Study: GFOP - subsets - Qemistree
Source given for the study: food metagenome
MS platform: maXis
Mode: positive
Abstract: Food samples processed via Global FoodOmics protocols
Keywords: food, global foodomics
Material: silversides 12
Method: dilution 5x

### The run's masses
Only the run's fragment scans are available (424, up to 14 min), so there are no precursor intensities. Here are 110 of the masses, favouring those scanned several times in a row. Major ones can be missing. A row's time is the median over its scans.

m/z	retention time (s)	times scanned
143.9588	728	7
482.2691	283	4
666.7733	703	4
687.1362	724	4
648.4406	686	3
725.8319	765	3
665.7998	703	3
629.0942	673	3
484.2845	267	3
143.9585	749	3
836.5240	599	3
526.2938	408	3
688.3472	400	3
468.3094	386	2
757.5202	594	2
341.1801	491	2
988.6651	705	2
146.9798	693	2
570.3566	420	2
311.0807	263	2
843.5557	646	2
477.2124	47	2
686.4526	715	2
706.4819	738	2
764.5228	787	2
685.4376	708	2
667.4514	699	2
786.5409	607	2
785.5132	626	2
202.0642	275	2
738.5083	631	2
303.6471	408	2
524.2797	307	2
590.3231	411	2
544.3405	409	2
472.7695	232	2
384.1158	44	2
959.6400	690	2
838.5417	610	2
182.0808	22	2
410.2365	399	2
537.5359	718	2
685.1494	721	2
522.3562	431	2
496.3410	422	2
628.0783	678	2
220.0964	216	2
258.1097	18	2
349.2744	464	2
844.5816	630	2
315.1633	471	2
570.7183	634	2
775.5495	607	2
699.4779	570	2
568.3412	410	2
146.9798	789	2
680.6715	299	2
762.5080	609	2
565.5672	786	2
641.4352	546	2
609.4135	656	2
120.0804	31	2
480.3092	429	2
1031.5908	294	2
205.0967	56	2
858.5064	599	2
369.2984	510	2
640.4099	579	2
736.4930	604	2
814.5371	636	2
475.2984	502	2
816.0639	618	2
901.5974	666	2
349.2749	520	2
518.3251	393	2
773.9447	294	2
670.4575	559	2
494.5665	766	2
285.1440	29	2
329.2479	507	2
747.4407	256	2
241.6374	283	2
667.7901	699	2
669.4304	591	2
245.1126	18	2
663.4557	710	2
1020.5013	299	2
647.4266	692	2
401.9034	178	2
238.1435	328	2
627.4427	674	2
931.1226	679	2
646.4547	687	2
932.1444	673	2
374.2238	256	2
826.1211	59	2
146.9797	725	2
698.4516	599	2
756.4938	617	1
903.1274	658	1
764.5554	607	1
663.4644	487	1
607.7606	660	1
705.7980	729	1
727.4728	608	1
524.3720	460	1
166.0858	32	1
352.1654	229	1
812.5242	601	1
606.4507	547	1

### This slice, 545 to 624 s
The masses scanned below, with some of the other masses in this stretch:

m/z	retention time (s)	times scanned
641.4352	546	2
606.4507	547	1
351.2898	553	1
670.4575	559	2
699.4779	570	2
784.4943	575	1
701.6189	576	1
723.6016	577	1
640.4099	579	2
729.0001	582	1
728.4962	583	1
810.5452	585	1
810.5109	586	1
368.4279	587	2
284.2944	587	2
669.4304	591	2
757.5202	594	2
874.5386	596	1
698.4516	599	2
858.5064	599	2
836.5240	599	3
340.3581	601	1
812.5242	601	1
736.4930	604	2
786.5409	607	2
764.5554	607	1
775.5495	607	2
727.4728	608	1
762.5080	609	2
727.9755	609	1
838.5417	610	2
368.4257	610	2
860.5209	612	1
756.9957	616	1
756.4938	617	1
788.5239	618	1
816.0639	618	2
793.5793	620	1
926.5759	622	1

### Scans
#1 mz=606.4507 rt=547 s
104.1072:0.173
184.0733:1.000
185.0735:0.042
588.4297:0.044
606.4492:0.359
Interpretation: Ion C32H65NO7P+, likely [M+H]+ of C32H64NO7P; structure open. Estimated probability 0.99. Class: Glycerophospholipids.
Assigned peaks:
104.1072 C5H14NO+
184.0733 C5H15NO4P+
606.4492 C32H65NO7P+ precursor

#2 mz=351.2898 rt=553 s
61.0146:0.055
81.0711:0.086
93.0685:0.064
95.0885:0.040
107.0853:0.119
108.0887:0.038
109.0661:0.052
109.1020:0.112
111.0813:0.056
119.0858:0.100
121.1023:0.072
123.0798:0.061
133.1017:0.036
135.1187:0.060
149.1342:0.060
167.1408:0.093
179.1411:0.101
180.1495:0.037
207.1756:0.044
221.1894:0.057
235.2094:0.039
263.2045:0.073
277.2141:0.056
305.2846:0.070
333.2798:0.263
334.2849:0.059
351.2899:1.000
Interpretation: Ion C22H39O3+, likely [M+H]+ of C22H38O3; structure open. Estimated probability 0.93. Class: Hydroxy acids and derivatives.
Ranked candidates for C22H38O3 [M+H]+:
3,4-Dimethyl-5-pentyl-2-furanundecanoic acid, CCCCCc1oc(CCCCCCCCCCC(=O)O)c(C)c1C (0.47)
11-(5-hexyl-4-methylfuran-2-yl)undecanoic acid, CCCCCCc1oc(CCCCCCCCCCC(=O)O)cc1C (0.06)
not listed (0.47)
Assigned peaks:
107.0853 C8H11+
109.1020 C8H13+
111.0813 C7H11O+
119.0858 C9H11+
123.0798 C8H11O+
133.1017 C10H13+
221.1894 C15H25O+
277.2141 C18H29O2+ (loss of C4H10O)
305.2846 C21H37O+ (loss of CH2O2)
333.2798 C22H37O2+ (loss of H2O)
351.2899 C22H39O3+ precursor

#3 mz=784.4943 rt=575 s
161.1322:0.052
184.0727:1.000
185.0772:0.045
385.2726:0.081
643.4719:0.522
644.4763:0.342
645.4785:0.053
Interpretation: Ion formula probably C45H71NO8P+. Estimated probability 0.85.
Assigned peaks:
161.1322 C12H17+
184.0727 C5H15NO4P+
643.4719 C43H63O4+

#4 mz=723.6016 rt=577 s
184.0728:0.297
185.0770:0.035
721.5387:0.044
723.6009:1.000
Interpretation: Tentatively the lipid PC O-31:0 (C39H80NO7P, [M+NH4]+). Estimated probability 0.64.
Assigned peaks:
184.0728 C5H15NO4P+
723.6009 C39H84N2O7P+ precursor

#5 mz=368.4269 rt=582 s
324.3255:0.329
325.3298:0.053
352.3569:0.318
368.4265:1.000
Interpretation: Ion formula probably C25H54N+.

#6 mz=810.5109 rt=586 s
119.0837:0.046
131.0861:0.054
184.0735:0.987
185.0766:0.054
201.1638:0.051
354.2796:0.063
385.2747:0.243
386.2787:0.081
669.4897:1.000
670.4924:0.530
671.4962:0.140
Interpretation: Ion formula probably C47H73NO8P+. Estimated probability 0.76. Class: Glycerophospholipids. This scan alone may not settle the call.
Assigned peaks:
131.0861 C10H11+
184.0735 C5H15NO4P+
201.1638 C15H21+
354.2796 C24H36NO+
385.2747 C25H37O3+
669.4897 C45H65O4+

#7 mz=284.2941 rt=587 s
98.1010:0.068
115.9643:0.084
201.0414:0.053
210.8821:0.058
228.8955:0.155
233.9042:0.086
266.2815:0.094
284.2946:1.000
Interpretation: Ion formula probably C18H38NO+.

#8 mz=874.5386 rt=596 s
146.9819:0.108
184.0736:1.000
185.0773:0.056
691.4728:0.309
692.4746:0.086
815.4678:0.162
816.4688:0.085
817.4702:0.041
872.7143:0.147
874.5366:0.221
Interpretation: Ion formula C50H78NNaO8P+; adduct and structure open. Estimated probability 0.97. Class: Glycerophospholipids.
Assigned peaks:
146.9819 C2H5NaO4P+
874.5366 C50H78NNaO8P+ precursor

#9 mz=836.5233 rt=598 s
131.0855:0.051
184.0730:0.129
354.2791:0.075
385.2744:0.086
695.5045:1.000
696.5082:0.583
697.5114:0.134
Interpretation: Ion formula C49H75NO8P+; adduct and structure open. Estimated probability 0.97. Class: Glycerophospholipids.
Assigned peaks:
131.0855 C10H11+
184.0730 C5H15NO4P+
354.2791 C24H36NO+
385.2744 C25H37O3+
695.5045 C47H67O4+
696.5082 C43H71NO4P+

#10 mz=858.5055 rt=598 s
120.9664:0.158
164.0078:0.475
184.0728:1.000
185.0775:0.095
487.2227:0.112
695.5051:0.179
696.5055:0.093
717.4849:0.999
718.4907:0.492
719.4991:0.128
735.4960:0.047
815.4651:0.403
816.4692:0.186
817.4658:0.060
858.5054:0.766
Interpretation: Ion formula probably C49H74NNaO8P+. Estimated probability 0.54. Class: Glycerophospholipids.
Assigned peaks:
164.0078 C2H8NNaO4P+
695.5051 C47H67O4+
815.4651 C47H69NaO8P+ (loss of C2H5N)
858.5054 C49H74NNaO8P+ precursor

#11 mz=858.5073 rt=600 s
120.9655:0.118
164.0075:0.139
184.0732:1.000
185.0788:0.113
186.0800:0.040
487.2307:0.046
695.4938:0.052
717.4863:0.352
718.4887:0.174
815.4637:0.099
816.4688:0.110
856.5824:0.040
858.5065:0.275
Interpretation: Ion formula probably C49H74NNaO8P+. This ion alone may not settle the call. Estimated probability 0.79.
Assigned peaks:
164.0075 C2H8NNaO4P+
815.4637 C47H69NaO8P+ (loss of C2H5N)
816.4688 C47H70NaO8P+•
858.5065 C49H74NNaO8P+ precursor

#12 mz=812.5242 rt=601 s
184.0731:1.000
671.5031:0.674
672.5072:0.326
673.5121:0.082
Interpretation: Ion formula C47H75NO8P+; adduct and structure open. Estimated probability 0.97. Class: Glycerophospholipids.
Assigned peaks:
184.0731 C5H15NO4P+
671.5031 C45H67O4+

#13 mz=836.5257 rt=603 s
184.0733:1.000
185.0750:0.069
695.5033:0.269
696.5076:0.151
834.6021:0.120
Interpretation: Ion formula probably C49H75NO8P+. Estimated probability 0.59. Class: Glycerophospholipids.
Assigned peaks:
184.0733 C5H15NO4P+
695.5033 C47H67O4+

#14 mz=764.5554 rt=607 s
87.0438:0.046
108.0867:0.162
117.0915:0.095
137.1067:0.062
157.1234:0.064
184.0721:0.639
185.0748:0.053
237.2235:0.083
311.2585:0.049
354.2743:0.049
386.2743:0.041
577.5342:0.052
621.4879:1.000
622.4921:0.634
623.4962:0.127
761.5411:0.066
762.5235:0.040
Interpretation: ether phosphatidylcholine; PC O-36:6; C44H78NO7P; [M+H]+.
Assigned peaks:
87.0438 C4H7O2+
117.0915 C6H13O2+
184.0721 C5H15NO4P+
311.2585 C19H35O3+
354.2743 C17H41NO4P+

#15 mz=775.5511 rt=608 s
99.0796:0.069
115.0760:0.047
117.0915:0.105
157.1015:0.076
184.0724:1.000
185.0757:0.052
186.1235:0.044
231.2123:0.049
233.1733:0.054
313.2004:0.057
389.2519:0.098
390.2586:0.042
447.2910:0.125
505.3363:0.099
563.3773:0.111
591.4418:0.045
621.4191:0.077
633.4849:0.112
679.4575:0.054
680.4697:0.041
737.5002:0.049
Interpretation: Fragments with one fitting formula: 157.1015 C12H13+, 117.0915 C6H13O2+.

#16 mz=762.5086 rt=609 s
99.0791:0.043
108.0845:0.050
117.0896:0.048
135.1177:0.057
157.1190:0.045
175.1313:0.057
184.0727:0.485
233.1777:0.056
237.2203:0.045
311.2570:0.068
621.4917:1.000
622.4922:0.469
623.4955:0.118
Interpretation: Ion formula C43H73NO8P+; adduct and structure open.

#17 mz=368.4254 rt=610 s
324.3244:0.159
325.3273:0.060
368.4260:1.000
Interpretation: Ion formula probably C25H54N+. This scan alone may not settle the call.

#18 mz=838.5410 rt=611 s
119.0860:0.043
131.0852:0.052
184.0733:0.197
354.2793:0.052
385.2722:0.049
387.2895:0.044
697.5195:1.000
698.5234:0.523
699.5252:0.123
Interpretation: Ion formula C49H77NO8P+; adduct and structure open. Estimated probability 0.98. Class: Glycerophospholipids.
Assigned peaks:
119.0860 C9H11+
131.0852 C10H11+
184.0733 C5H15NO4P+
354.2793 C24H36NO+
387.2895 C25H39O3+
697.5195 C47H69O4+

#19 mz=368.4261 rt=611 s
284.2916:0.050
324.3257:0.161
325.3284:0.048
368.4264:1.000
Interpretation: Ion formula probably C25H54N+.

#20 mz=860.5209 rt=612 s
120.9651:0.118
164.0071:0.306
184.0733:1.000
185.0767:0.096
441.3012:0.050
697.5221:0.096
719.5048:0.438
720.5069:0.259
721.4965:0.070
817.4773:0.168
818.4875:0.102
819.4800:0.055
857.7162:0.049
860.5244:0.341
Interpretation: Ion formula probably C49H76NNaO8P+. Estimated probability 0.82.
Assigned peaks:
164.0071 C2H8NNaO4P+
441.3012 C28H41O4+
697.5221 C47H69O4+
817.4773 C47H71NaO8P+ (loss of C2H5N)
818.4875 C47H72NaO8P+•
860.5244 C49H76NNaO8P+ precursor

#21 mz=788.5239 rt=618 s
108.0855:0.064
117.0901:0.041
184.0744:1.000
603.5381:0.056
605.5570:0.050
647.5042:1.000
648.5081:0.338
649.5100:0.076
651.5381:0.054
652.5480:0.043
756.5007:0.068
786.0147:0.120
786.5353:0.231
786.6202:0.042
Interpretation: Ion formula C45H75NO8P+; adduct and structure open. Estimated probability 0.92.
Assigned peaks:
117.0901 C6H13O2+
647.5042 C43H67O4+
651.5381 C43H71O4+

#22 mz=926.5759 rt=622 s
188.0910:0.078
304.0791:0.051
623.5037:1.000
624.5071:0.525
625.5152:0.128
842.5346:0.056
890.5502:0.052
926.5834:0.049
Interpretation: Ion formula C49H85NO13P+; adduct and structure open. Estimated probability 0.96. Class: Glycerophospholipids.
Assigned peaks:
188.0910 C8H14NO4+
304.0791 C8H19NO9P+
890.5502 C49H81NO11P+ (loss of 2 H2O)
926.5834 C49H85NO13P+ precursor

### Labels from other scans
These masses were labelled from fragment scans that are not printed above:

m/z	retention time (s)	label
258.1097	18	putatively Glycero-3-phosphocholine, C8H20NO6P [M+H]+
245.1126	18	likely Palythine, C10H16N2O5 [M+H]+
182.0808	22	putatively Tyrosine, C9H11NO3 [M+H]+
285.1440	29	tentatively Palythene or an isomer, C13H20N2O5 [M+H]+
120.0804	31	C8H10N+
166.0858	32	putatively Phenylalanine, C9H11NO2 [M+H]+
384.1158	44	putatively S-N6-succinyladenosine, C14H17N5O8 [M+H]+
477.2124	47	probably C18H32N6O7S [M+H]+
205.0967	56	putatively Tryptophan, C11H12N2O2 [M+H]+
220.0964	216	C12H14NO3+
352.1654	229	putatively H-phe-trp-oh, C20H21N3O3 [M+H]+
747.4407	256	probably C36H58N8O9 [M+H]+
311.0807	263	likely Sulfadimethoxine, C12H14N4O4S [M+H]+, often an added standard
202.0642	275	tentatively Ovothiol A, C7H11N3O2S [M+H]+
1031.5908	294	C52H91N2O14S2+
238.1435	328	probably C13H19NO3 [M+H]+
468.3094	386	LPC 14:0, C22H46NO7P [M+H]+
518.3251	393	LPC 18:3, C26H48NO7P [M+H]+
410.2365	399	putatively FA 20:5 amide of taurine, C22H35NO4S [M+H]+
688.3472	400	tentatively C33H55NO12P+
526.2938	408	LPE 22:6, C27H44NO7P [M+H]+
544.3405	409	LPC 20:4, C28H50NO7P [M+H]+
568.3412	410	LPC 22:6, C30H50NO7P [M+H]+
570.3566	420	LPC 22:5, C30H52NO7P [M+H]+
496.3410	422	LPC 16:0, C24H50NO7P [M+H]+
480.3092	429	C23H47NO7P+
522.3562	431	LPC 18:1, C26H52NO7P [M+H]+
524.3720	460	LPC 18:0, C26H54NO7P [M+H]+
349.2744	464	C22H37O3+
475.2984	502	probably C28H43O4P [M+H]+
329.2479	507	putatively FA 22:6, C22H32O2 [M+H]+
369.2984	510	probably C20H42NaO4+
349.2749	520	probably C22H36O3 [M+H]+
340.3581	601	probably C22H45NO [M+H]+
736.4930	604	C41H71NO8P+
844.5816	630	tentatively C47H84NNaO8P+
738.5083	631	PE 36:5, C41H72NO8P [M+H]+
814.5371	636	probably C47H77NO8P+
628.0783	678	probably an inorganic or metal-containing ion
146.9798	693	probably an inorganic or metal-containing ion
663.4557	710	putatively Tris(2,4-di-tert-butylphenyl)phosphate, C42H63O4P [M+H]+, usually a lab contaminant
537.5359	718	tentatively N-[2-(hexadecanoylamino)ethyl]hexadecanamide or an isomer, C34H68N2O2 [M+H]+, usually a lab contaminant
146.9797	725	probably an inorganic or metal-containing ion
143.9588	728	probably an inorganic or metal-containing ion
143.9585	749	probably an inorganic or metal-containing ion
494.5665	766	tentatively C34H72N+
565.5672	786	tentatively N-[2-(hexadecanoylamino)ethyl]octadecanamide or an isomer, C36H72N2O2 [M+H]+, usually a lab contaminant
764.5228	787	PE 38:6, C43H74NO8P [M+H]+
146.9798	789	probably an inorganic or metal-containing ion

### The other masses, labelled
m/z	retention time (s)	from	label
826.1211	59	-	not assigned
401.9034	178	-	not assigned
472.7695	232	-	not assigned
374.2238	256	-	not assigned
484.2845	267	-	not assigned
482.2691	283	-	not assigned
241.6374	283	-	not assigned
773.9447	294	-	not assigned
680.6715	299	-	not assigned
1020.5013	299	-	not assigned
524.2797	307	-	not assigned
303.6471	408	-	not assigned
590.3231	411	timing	probably [M+Na]+ of the molecule that gives 568.3412 (LPC 22:6)
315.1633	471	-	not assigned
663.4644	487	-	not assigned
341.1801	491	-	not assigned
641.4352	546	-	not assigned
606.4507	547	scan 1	probably C32H64NO7P [M+H]+
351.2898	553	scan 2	probably C22H38O3 [M+H]+
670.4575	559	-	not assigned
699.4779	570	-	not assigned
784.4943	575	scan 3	tentatively C45H71NO8P+
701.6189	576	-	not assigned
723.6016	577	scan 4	tentatively PC O-31:0, C39H80NO7P [M+NH4]+
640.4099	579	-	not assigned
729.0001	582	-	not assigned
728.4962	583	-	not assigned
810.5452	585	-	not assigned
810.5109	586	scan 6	tentatively C47H73NO8P+
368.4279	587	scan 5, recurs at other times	tentatively C25H54N+ (perhaps background, or a peak's tail)
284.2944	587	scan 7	tentatively C18H38NO+
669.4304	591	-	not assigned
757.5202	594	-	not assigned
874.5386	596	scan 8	C50H78NNaO8P+
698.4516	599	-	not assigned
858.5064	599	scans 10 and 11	tentatively C49H74NNaO8P+
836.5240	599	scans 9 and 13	C49H75NO8P+
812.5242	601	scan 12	C47H75NO8P+
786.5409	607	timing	probably [M+Na]+ of the molecule that gives 764.5554 (PC O-36:6)
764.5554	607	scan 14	PC O-36:6, C44H78NO7P [M+H]+
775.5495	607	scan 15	not assigned
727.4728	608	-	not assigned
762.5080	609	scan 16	probably C43H73NO8P+
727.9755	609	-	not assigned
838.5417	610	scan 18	C49H77NO8P+
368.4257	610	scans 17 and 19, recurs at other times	tentatively C25H54N+ (perhaps background, or a peak's tail)
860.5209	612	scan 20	tentatively C49H76NNaO8P+
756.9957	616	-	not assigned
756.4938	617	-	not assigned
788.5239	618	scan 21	C45H75NO8P+
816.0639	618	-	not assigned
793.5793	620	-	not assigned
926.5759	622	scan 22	C49H85NO13P+
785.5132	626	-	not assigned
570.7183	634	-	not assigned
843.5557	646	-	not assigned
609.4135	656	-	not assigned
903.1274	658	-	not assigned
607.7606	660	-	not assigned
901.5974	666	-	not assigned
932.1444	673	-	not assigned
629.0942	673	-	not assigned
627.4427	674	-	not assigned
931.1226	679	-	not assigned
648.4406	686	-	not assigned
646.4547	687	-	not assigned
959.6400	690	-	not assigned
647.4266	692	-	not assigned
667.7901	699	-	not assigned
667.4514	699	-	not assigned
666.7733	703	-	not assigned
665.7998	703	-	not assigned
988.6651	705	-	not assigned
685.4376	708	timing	probably [M+Na]+ of the molecule that gives 663.4557 (putatively Tris(2,4-di-tert-butylphenyl)phosphate), usually a lab contaminant
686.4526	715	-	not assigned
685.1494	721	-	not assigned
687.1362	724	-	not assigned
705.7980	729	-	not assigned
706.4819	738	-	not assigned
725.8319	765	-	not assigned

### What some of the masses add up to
- At 410 s, 2 masses probably come from one molecule, LPC 22:6 (C30H50NO7P): 568.3412 [M+H]+ and 590.3231 [M+Na]+.
- At 607 s, 2 masses probably come from one molecule, PC O-36:6 (C44H78NO7P): 764.5554 [M+H]+ and 786.5409 [M+Na]+.
- At 710 s, 2 masses probably come from one molecule, putatively Tris(2,4-di-tert-butylphenyl)phosphate (C42H63O4P), usually a lab contaminant: 663.4557 [M+H]+ and 685.4376 [M+Na]+.